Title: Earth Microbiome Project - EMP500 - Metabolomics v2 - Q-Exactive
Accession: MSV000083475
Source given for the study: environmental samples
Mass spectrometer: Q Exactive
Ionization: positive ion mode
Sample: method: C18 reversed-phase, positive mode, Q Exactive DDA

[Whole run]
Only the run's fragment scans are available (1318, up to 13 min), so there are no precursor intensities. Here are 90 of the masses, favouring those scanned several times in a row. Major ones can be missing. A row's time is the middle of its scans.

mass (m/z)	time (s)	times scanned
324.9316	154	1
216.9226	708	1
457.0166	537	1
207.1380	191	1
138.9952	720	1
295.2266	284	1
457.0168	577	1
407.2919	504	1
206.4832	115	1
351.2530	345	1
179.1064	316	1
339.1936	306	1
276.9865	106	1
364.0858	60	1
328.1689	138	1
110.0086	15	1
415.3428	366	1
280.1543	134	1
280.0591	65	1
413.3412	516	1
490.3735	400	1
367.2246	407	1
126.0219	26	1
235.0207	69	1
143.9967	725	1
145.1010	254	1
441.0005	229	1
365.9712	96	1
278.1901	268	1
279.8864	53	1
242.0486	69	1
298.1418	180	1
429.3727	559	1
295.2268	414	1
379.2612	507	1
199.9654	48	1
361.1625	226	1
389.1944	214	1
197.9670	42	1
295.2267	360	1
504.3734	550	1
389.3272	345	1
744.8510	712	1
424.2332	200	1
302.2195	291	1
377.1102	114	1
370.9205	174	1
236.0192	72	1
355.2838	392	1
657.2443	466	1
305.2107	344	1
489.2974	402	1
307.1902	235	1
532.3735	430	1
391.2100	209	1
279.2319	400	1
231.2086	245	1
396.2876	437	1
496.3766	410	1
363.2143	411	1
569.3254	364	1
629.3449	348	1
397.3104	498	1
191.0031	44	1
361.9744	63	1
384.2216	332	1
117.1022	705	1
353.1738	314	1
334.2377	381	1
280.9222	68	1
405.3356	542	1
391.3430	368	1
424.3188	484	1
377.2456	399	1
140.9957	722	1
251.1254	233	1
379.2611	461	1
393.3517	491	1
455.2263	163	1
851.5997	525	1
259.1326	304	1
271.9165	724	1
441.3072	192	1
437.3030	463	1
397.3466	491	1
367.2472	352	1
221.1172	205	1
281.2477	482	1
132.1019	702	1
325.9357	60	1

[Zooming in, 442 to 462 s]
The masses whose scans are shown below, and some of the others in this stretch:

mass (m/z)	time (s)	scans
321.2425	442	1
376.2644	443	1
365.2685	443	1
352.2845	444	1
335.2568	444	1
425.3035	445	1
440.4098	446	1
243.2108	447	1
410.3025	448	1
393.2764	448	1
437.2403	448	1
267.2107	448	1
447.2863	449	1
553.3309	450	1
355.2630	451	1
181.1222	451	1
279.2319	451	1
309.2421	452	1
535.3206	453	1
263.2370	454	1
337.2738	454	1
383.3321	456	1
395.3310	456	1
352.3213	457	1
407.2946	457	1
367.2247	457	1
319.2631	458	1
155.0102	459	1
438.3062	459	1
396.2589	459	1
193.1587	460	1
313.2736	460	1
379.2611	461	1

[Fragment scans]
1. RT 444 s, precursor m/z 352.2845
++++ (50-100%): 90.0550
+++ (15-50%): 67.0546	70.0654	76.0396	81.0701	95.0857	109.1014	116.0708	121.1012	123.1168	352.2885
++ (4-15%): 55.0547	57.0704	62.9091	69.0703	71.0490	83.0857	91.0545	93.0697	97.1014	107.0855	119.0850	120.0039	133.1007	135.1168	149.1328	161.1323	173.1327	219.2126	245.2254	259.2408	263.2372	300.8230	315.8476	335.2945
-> Tentative: FA 18:2 amide of alanine (C21H37NO3, [M+H]+).
Annotated peaks: 55.0547: C4H7+; 57.0704: C4H9+; 67.0546: C5H7+; 69.0703: C5H9+; 81.0701: C6H9+; 83.0857: C6H11+; 90.0550: C3H8NO2+; 91.0545: C7H7+; 93.0697: C7H9+; 95.0857: C7H11+; 97.1014: C7H13+; 107.0855: C8H11+; 109.1014: C8H13+; 119.0850: C9H11+; 121.1012: C9H13+; 123.1168: C9H15+; 133.1007: C10H13+; 135.1168: C10H15+; 149.1328: C11H17+; 161.1323: C12H17+ loss of C9H21NO3; 245.2254: C18H29+ loss of C3H9NO3; 263.2372: C18H31O+ loss of C3H7NO2; 352.2885: C21H38NO3+ precursor

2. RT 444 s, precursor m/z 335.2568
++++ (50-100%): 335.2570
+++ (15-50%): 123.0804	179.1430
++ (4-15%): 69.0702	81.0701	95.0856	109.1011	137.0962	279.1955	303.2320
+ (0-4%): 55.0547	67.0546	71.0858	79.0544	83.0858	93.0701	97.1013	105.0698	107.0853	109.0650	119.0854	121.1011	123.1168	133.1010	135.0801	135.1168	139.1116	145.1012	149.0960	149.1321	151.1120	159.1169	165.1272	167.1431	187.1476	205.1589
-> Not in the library, but it fragments like FA 18:3 methyl ester offset by +42.0106 = +C2H2O. Ion C21H35O3+, neutral C21H34O3. The link is tentative.
Annotated peaks: 55.0547: C4H7+; 67.0546: C5H7+; 69.0702: C5H9+; 71.0858: C5H11+; 79.0544: C6H7+; 81.0701: C6H9+; 83.0858: C6H11+; 93.0701: C7H9+; 95.0856: C7H11+; 97.1013: C7H13+; 105.0698: C8H9+; 107.0853: C8H11+; 109.0650: C7H9O+; 109.1011: C8H13+; 119.0854: C9H11+; 121.1011: C9H13+; 123.0804: C8H11O+; 123.1168: C9H15+; 133.1010: C10H13+; 135.0801: C9H11O+; 135.1168: C10H15+; 137.0962: C9H13O+ loss of C12H22O2; 139.1116: C9H15O+ loss of C12H20O2; 145.1012: C11H13+ loss of C10H22O3; 149.0960: C10H13O+ loss of C11H22O2; 149.1321: C11H17+ loss of C10H18O3; 151.1120: C10H15O+ loss of C11H20O2; 159.1169: C12H15+ loss of C9H20O3; 165.1272: C11H17O+ loss of C10H18O2; 179.1430: C12H19O+ loss of C9H16O2; 187.1476: C14H19+ loss of C7H16O3; 205.1589: C14H21O+ loss of C7H14O2; 303.2320: C20H31O2+ loss of CH4O; 335.2570: C21H35O3+ precursor

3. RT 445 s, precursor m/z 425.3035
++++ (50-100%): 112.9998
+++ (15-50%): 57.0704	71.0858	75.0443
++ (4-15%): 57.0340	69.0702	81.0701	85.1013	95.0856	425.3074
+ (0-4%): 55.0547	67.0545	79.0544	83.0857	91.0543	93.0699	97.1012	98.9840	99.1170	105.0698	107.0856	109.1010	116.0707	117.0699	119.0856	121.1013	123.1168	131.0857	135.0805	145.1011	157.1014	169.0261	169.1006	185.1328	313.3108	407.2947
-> C21H46O6P+; most likely C21H45O6P as [M+H]+. No structure assigned. Estimated probability 0.93. Class: Glycerophospholipids.
Annotated peaks: 57.0340: C3H5O+; 57.0704: C4H9+; 69.0702: C5H9+; 71.0858: C5H11+; 75.0443: C3H7O2+; 81.0701: C6H9+; 85.1013: C6H13+; 95.0856: C7H11+; 112.9998: CH6O4P+; 425.3074: C21H46O6P+ precursor
Ranked candidates for C21H45O6P [M+H]+: CCCCCCCCCCCCCCCCCOCC(O)COP(=O)(O)OC (in silico): 0.15; COP(=O)(O)OCC(O)COCCCCCCCCCCCCCCC(C)C (in silico): 0.03; CCCCCCCC(C)CCCCCCCCOCC(O)COP(=O)(O)OC (in silico): 0.03; not listed: 0.79

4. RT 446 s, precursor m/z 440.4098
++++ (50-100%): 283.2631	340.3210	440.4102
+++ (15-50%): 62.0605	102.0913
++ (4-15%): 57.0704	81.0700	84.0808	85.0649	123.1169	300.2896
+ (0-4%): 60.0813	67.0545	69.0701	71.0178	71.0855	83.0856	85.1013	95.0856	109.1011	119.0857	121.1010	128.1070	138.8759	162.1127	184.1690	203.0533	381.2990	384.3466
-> C27H54NO3+; most likely C27H53NO3 as [M+H]+. No structure assigned. Estimated probability 0.98. Class: Fatty Acyls.
Annotated peaks: 57.0704: C4H9+; 62.0605: C2H8NO+; 81.0700: C6H9+; 83.0856: C6H11+; 84.0808: C5H10N+; 85.0649: C5H9O+; 102.0913: C5H12NO+; 123.1169: C9H15+; 283.2631: C18H35O2+ loss of C9H19NO; 300.2896: C18H38NO2+ loss of C9H16O; 340.3210: C21H42NO2+ loss of C6H12O; 440.4102: C27H54NO3+ precursor
Ranked candidates for C27H53NO3 [M+H]+: CCCCCCCCCCCCCCCC(=O)OCCN1C(C)(C)CC(O)CC1(C)C (in silico): 0.20; not listed: 0.80

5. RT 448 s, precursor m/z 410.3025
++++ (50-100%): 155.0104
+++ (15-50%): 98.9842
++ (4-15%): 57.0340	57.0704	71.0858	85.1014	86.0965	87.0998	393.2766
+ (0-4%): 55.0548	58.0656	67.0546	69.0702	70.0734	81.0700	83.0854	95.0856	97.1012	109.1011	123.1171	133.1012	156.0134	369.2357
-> Best ion formula, uncertain: C20H45NO5P+. Another ion of the same compound would help confirm this. Estimated probability 0.82.
Annotated peaks: 57.0340: C3H5O+; 57.0704: C4H9+; 71.0858: C5H11+; 85.1014: C6H13+; 98.9842: H4O4P+; 155.0104: C3H8O5P+; 393.2766: C20H42O5P+ loss of NH3

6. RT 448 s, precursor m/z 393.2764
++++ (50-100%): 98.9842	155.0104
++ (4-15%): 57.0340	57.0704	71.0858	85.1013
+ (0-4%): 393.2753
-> The ion is C20H42O5P+. Estimated probability 0.93.
Annotated peaks: 57.0340: C3H5O+; 57.0704: C4H9+; 71.0858: C5H11+; 85.1013: C6H13+; 98.9842: H4O4P+; 155.0104: C3H8O5P+; 393.2753: C20H42O5P+ precursor
Ranked candidates for C20H41O5P [M+H]+: CCCCCCCCCCCCCCCCCOCC1COP(=O)(O)O1: 0.14; CC(C)CCCCCCCCCCCCCCOCC1COP(=O)(O)O1 (in silico): 0.04; not listed: 0.82

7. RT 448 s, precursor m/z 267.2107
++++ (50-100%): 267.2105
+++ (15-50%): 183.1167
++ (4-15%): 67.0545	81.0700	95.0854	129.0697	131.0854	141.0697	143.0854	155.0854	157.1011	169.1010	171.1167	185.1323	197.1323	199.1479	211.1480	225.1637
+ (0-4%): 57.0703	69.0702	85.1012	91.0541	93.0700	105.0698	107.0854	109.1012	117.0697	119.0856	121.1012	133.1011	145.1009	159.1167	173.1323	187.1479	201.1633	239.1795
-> The ion is C20H27+. Estimated probability 0.99.
Annotated peaks: 57.0703: C4H9+; 67.0545: C5H7+; 69.0702: C5H9+ loss of C15H18; 81.0700: C6H9+ loss of C14H18; 85.1012: C6H13+ loss of C14H14; 91.0541: C7H7+ loss of C13H20; 93.0700: C7H9+ loss of C13H18; 95.0854: C7H11+ loss of C13H16; 105.0698: C8H9+ loss of C12H18; 107.0854: C8H11+ loss of C12H16; 109.1012: C8H13+ loss of C12H14; 117.0697: C9H9+ loss of C11H18; 119.0856: C9H11+ loss of C11H16; 121.1012: C9H13+ loss of C11H14; 129.0697: C10H9+ loss of C10H18; 131.0854: C10H11+ loss of C10H16; 133.1011: C10H13+ loss of C10H14; 141.0697: C11H9+ loss of C9H18; 143.0854: C11H11+ loss of C9H16; 145.1009: C11H13+ loss of C9H14; 155.0854: C12H11+ loss of C8H16; 157.1011: C12H13+ loss of C8H14; 159.1167: C12H15+ loss of C8H12; 169.1010: C13H13+ loss of C7H14; 171.1167: C13H15+ loss of C7H12; 173.1323: C13H17+ loss of C7H10; 183.1167: C14H15+ loss of C6H12; 185.1323: C14H17+ loss of C6H10; 187.1479: C14H19+ loss of C6H8; 197.1323: C15H17+ loss of C5H10; 199.1479: C15H19+ loss of C5H8; 201.1633: C15H21+ loss of C5H6; 211.1480: C16H19+ loss of C4H8; 225.1637: C17H21+ loss of C3H6; 239.1795: C18H23+ loss of C2H4; 267.2105: C20H27+ precursor

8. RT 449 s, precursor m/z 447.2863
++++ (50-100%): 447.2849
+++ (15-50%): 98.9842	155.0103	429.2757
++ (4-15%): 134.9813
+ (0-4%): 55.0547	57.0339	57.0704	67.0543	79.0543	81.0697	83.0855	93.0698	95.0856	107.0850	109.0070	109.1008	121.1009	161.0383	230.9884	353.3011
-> Elutes with scan 3, and together they fit one molecule, C21H45O6P, as [M+H]+ there and [M+Na]+ here. From this scan alone: Best ion formula, uncertain: C28H40NaO3+. Another ion of the same compound would help confirm this. Estimated probability 0.87.
Annotated peaks: 55.0547: C4H7+; 57.0339: C3H5O+; 57.0704: C4H9+; 67.0543: C5H7+; 79.0543: C6H7+; 81.0697: C6H9+; 83.0855: C6H11+; 93.0698: C7H9+; 95.0856: C7H11+; 107.0850: C8H11+; 109.1008: C8H13+; 121.1009: C9H13+; 429.2757: C28H38NaO2+ loss of H2O; 447.2849: C28H40NaO3+ precursor

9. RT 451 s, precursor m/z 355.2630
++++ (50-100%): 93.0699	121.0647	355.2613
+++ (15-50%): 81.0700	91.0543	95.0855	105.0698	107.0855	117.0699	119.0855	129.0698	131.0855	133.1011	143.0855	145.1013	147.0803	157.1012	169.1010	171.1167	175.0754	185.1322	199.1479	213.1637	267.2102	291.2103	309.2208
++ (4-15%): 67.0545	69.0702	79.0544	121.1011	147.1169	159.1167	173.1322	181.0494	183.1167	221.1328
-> The ion is C24H35O2+. Estimated probability 0.99.
Annotated peaks: 67.0545: C5H7+; 69.0702: C5H9+; 79.0544: C6H7+; 81.0700: C6H9+; 91.0543: C7H7+; 93.0699: C7H9+; 95.0855: C7H11+; 105.0698: C8H9+; 107.0855: C8H11+; 117.0699: C9H9+; 119.0855: C9H11+; 121.0647: C8H9O+; 121.1011: C9H13+; 129.0698: C10H9+; 131.0855: C10H11+; 133.1011: C10H13+; 143.0855: C11H11+; 145.1013: C11H13+; 147.0803: C10H11O+; 147.1169: C11H15+; 157.1012: C12H13+ loss of C12H22O2; 159.1167: C12H15+ loss of C12H20O2; 169.1010: C13H13+ loss of C11H22O2; 171.1167: C13H15+ loss of C11H20O2; 173.1322: C13H17+ loss of C11H18O2; 175.0754: C11H11O2+ loss of C13H24; 183.1167: C14H15+ loss of C10H20O2; 185.1322: C14H17+ loss of C10H18O2; 199.1479: C15H19+ loss of C9H16O2; 213.1637: C16H21+ loss of C8H14O2; 267.2102: C20H27+ loss of C4H8O2; 291.2103: C22H27+; 309.2208: C22H29O+ loss of C2H6O; 355.2613: C24H35O2+ precursor

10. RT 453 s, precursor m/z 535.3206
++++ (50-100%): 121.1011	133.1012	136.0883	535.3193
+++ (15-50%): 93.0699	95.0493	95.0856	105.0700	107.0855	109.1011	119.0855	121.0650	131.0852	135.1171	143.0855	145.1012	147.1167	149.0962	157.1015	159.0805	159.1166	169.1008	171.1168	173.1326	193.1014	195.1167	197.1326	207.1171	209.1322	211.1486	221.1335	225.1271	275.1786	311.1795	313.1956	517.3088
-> Losses from the precursor: H2O to 517.3088. Candidate ion formulas, none certain: C37H43O3+, score 0.76. Under C37H43O3+: assigned ions: 517.3088 C37H41O2+, 313.1956 C24H25+, 311.1795 C24H23+, 275.1786 C21H23+, 225.1271 C16H17O+, 211.1486 C16H19+, 209.1322 C16H17+, 207.1171 C16H15+, 197.1326 C15H17+, 195.1167 C15H15+, 193.1014 C15H13+, 173.1326 C13H17+, 171.1168 C13H15+, 169.1008 C13H13+, 159.1166 C12H15+, 159.0805 C11H11O+, 157.1015 C12H13+, 149.0962 C10H13O+, 147.1167 C11H15+, 145.1012 C11H13+, 143.0855 C11H11+, 135.1171 C10H15+, 133.1012 C10H13+, 131.0852 C10H11+, 121.1011 C9H13+, 121.0650 C8H9O+, 119.0855 C9H11+, 109.1011 C8H13+, 107.0855 C8H11+, 105.0700 C8H9+, 95.0856 C7H11+, 95.0493 C6H7O+, 93.0699 C7H9+. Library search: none.

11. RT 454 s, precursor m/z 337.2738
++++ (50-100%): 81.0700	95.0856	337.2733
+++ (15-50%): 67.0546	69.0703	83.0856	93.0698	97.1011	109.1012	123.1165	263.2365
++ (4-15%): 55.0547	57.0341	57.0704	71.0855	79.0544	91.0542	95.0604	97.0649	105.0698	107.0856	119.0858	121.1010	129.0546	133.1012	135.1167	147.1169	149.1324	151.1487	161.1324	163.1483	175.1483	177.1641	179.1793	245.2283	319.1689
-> The ion is C21H37O3+. Estimated probability 1.00.
Annotated peaks: 55.0547: C4H7+; 57.0341: C3H5O+; 57.0704: C4H9+; 67.0546: C5H7+; 69.0703: C5H9+; 71.0855: C5H11+; 79.0544: C6H7+; 81.0700: C6H9+; 83.0856: C6H11+; 91.0542: C7H7+; 93.0698: C7H9+; 95.0856: C7H11+; 97.0649: C6H9O+; 97.1011: C7H13+; 105.0698: C8H9+; 107.0856: C8H11+; 109.1012: C8H13+; 119.0858: C9H11+; 121.1010: C9H13+; 123.1165: C9H15+; 129.0546: C6H9O3+; 133.1012: C10H13+; 135.1167: C10H15+; 147.1169: C11H15+ loss of C10H22O3; 149.1324: C11H17+ loss of C10H20O3; 151.1487: C11H19+ loss of C10H18O3; 161.1324: C12H17+ loss of C9H20O3; 163.1483: C12H19+ loss of C9H18O3; 175.1483: C13H19+ loss of C8H18O3; 177.1641: C13H21+ loss of C8H16O3; 179.1793: C13H23+ loss of C8H14O3; 263.2365: C18H31O+ loss of C3H6O2; 337.2733: C21H37O3+ precursor

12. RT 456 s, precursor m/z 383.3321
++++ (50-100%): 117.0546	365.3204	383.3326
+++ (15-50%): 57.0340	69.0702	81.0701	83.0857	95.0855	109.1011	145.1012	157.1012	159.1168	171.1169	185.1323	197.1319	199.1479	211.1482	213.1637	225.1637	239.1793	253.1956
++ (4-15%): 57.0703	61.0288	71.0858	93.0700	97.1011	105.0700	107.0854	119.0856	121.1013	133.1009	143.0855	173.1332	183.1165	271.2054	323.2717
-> The ion is C27H43O+. Estimated probability 0.96.
Annotated peaks: 57.0340: C3H5O+; 57.0703: C4H9+; 69.0702: C5H9+; 71.0858: C5H11+; 81.0701: C6H9+; 83.0857: C6H11+; 93.0700: C7H9+; 95.0855: C7H11+; 97.1011: C7H13+; 105.0700: C8H9+; 107.0854: C8H11+; 109.1011: C8H13+; 119.0856: C9H11+; 121.1013: C9H13+; 133.1009: C10H13+; 143.0855: C11H11+; 145.1012: C11H13+; 157.1012: C12H13+; 159.1168: C12H15+; 171.1169: C13H15+; 173.1332: C13H17+; 183.1165: C14H15+; 185.1323: C14H17+ loss of C13H26O; 197.1319: C15H17+ loss of C12H26O; 199.1479: C15H19+ loss of C12H24O; 211.1482: C16H19+ loss of C11H24O; 213.1637: C16H21+ loss of C11H22O; 225.1637: C17H21+ loss of C10H22O; 239.1793: C18H23+ loss of C9H20O; 253.1956: C19H25+ loss of C8H18O; 271.2054: C19H27O+ loss of C8H16; 365.3204: C27H41+ loss of H2O; 383.3326: C27H43O+ precursor

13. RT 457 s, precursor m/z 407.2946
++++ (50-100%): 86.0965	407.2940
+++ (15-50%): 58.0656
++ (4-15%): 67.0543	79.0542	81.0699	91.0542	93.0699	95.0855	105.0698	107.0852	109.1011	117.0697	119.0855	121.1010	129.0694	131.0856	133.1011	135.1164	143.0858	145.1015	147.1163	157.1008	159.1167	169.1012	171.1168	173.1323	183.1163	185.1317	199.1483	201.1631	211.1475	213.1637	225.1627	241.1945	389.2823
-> Candidate ion formulas, none certain: C20H43N2O4S+, score 0.75. Top candidate: [M+H]+ of C20H42N2O4S. Under C20H43N2O4S+: assigned ions: 389.2823 C20H41N2O3S+, 241.1945 C18H25+, 213.1637 C16H21+, 211.1475 C16H19+, 201.1631 C15H21+, 199.1483 C15H19+, 185.1317 C14H17+, 183.1163 C14H15+, 173.1323 C13H17+, 171.1168 C13H15+, 169.1012 C13H13+, 159.1167 C12H15+, 157.1008 C12H13+, 147.1163 C11H15+, 145.1015 C11H13+, 143.0858 C11H11+, 135.1164 C10H15+, 133.1011 C10H13+, 131.0856 C10H11+, 129.0694 C10H9+, 121.1010 C9H13+, 119.0855 C9H11+, 117.0697 C9H9+, 109.1011 C8H13+, 107.0852 C8H11+, 105.0698 C8H9+, 95.0855 C7H11+, 93.0699 C7H9+, 91.0542 C7H7+, 86.0965 C5H12N+, 81.0699 C6H9+, 79.0542 C6H7+, 67.0543 C5H7+, 58.0656 C3H8N+. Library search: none.

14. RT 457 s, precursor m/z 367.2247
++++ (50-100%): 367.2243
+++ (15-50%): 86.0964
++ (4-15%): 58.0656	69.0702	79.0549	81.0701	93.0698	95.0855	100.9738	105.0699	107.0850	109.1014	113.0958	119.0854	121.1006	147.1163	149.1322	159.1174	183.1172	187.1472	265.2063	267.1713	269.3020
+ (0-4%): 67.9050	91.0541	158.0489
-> Fragments with one fitting formula: 149.1322 C11H17+, 147.1163 C11H15+, 121.1006 C9H13+, 119.0854 C9H11+, 113.0958 C7H13O+, 109.1014 C8H13+, 107.0850 C8H11+, 105.0699 C8H9+, 95.0855 C7H11+, 93.0698 C7H9+, 91.0541 C7H7+, 86.0964 C5H12N+, 81.0701 C6H9+, 69.0702 C5H9+, 58.0656 C3H8N+. Commonly read as 91.0541 (benzyl or tropylium), 86.0964 (leucine or isoleucine immonium), though other structures fit. No confident formula. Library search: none.

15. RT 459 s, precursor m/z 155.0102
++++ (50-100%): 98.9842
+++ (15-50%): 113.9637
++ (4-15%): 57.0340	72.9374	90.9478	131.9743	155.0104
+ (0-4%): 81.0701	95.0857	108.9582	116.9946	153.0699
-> The ion is C3H8O5P+. Estimated probability 0.93.
Annotated peaks: 57.0340: C3H5O+ loss of H3PO4; 98.9842: H4O4P+ loss of C3H4O; 155.0104: C3H8O5P+ precursor

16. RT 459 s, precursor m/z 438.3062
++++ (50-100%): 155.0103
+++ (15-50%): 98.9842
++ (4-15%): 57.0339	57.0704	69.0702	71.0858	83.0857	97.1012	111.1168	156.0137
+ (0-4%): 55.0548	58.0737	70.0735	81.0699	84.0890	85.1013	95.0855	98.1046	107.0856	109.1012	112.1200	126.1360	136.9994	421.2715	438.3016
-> Tentatively the lipid LPA O-19:1 (C22H45O6P, [M+H]+). What was isolated is the M+1 isotope of that ion. Estimated probability 0.56.

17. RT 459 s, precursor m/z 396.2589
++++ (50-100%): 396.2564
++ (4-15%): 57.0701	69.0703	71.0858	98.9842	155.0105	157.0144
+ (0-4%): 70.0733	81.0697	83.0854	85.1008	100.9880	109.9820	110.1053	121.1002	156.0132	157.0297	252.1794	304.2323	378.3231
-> Fragments with one fitting formula: 85.1008 C6H13+, 83.0854 C6H11+, 81.0697 C6H9+, 71.0858 C5H11+, 69.0703 C5H9+, 57.0701 C4H9+. No confident formula. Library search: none.

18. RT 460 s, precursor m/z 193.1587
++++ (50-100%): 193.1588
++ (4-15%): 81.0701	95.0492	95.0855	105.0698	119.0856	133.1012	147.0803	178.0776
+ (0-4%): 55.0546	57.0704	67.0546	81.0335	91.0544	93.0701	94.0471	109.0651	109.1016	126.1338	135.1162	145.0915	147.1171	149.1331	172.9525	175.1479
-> The ion is C13H21O+. Estimated probability 0.99.
Annotated peaks: 55.0546: C4H7+ loss of C9H14O; 57.0704: C4H9+ loss of C9H12O; 67.0546: C5H7+ loss of C8H14O; 81.0335: C5H5O+ loss of C8H16; 81.0701: C6H9+ loss of C7H12O; 91.0544: C7H7+ loss of C6H14O; 93.0701: C7H9+ loss of C6H12O; 95.0492: C6H7O+ loss of C7H14; 95.0855: C7H11+ loss of C6H10O; 105.0698: C8H9+ loss of C5H12O; 109.0651: C7H9O+ loss of C6H12; 109.1016: C8H13+ loss of C5H8O; 119.0856: C9H11+ loss of C4H10O; 133.1012: C10H13+ loss of C3H8O; 135.1162: C10H15+ loss of C3H6O; 147.1171: C11H15+ loss of C2H6O; 149.1331: C11H17+ loss of C2H4O; 175.1479: C13H19+ loss of H2O; 193.1588: C13H21O+ precursor
Ranked candidates for C13H20O [M+H]+: 2,4,7-Tridecatrienal, CCCCCC=CCC=CC=CC=O: 0.15; trideca-5,8-diyn-7-ol, CCCCC#CC(O)C#CCCCC: 0.04; not listed: 0.81

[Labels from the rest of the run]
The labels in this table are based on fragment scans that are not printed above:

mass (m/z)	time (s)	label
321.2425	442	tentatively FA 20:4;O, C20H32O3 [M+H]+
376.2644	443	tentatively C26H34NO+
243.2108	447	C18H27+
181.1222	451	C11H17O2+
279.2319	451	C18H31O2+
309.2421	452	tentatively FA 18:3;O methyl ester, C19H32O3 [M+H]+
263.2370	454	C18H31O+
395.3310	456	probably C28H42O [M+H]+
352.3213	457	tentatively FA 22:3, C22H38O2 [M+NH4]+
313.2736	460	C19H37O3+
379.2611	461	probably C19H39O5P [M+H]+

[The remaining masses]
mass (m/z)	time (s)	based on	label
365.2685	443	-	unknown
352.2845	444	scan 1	tentatively FA 18:2 amide of alanine or an isomer, C21H37NO3 [M+H]+
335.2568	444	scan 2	C21H35O3+
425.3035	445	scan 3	probably C21H45O6P [M+H]+
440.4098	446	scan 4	probably C27H53NO3 [M+H]+
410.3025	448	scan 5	tentatively C20H45NO5P+
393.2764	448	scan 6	C20H42O5P+
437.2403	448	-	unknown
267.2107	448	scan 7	C20H27+
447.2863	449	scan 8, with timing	tentatively C28H40NaO3+, though it may just be [M+Na]+ of the molecule that gives 425.3035 (C21H45O6P)
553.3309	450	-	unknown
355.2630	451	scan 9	C24H35O2+
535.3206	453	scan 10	unknown
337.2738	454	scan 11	C21H37O3+
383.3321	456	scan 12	C27H43O+
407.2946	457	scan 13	unknown
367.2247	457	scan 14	unknown
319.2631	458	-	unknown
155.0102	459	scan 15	C3H8O5P+
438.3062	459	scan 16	perhaps an isotope peak of C22H46O6P+
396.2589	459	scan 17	unknown
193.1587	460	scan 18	C13H21O+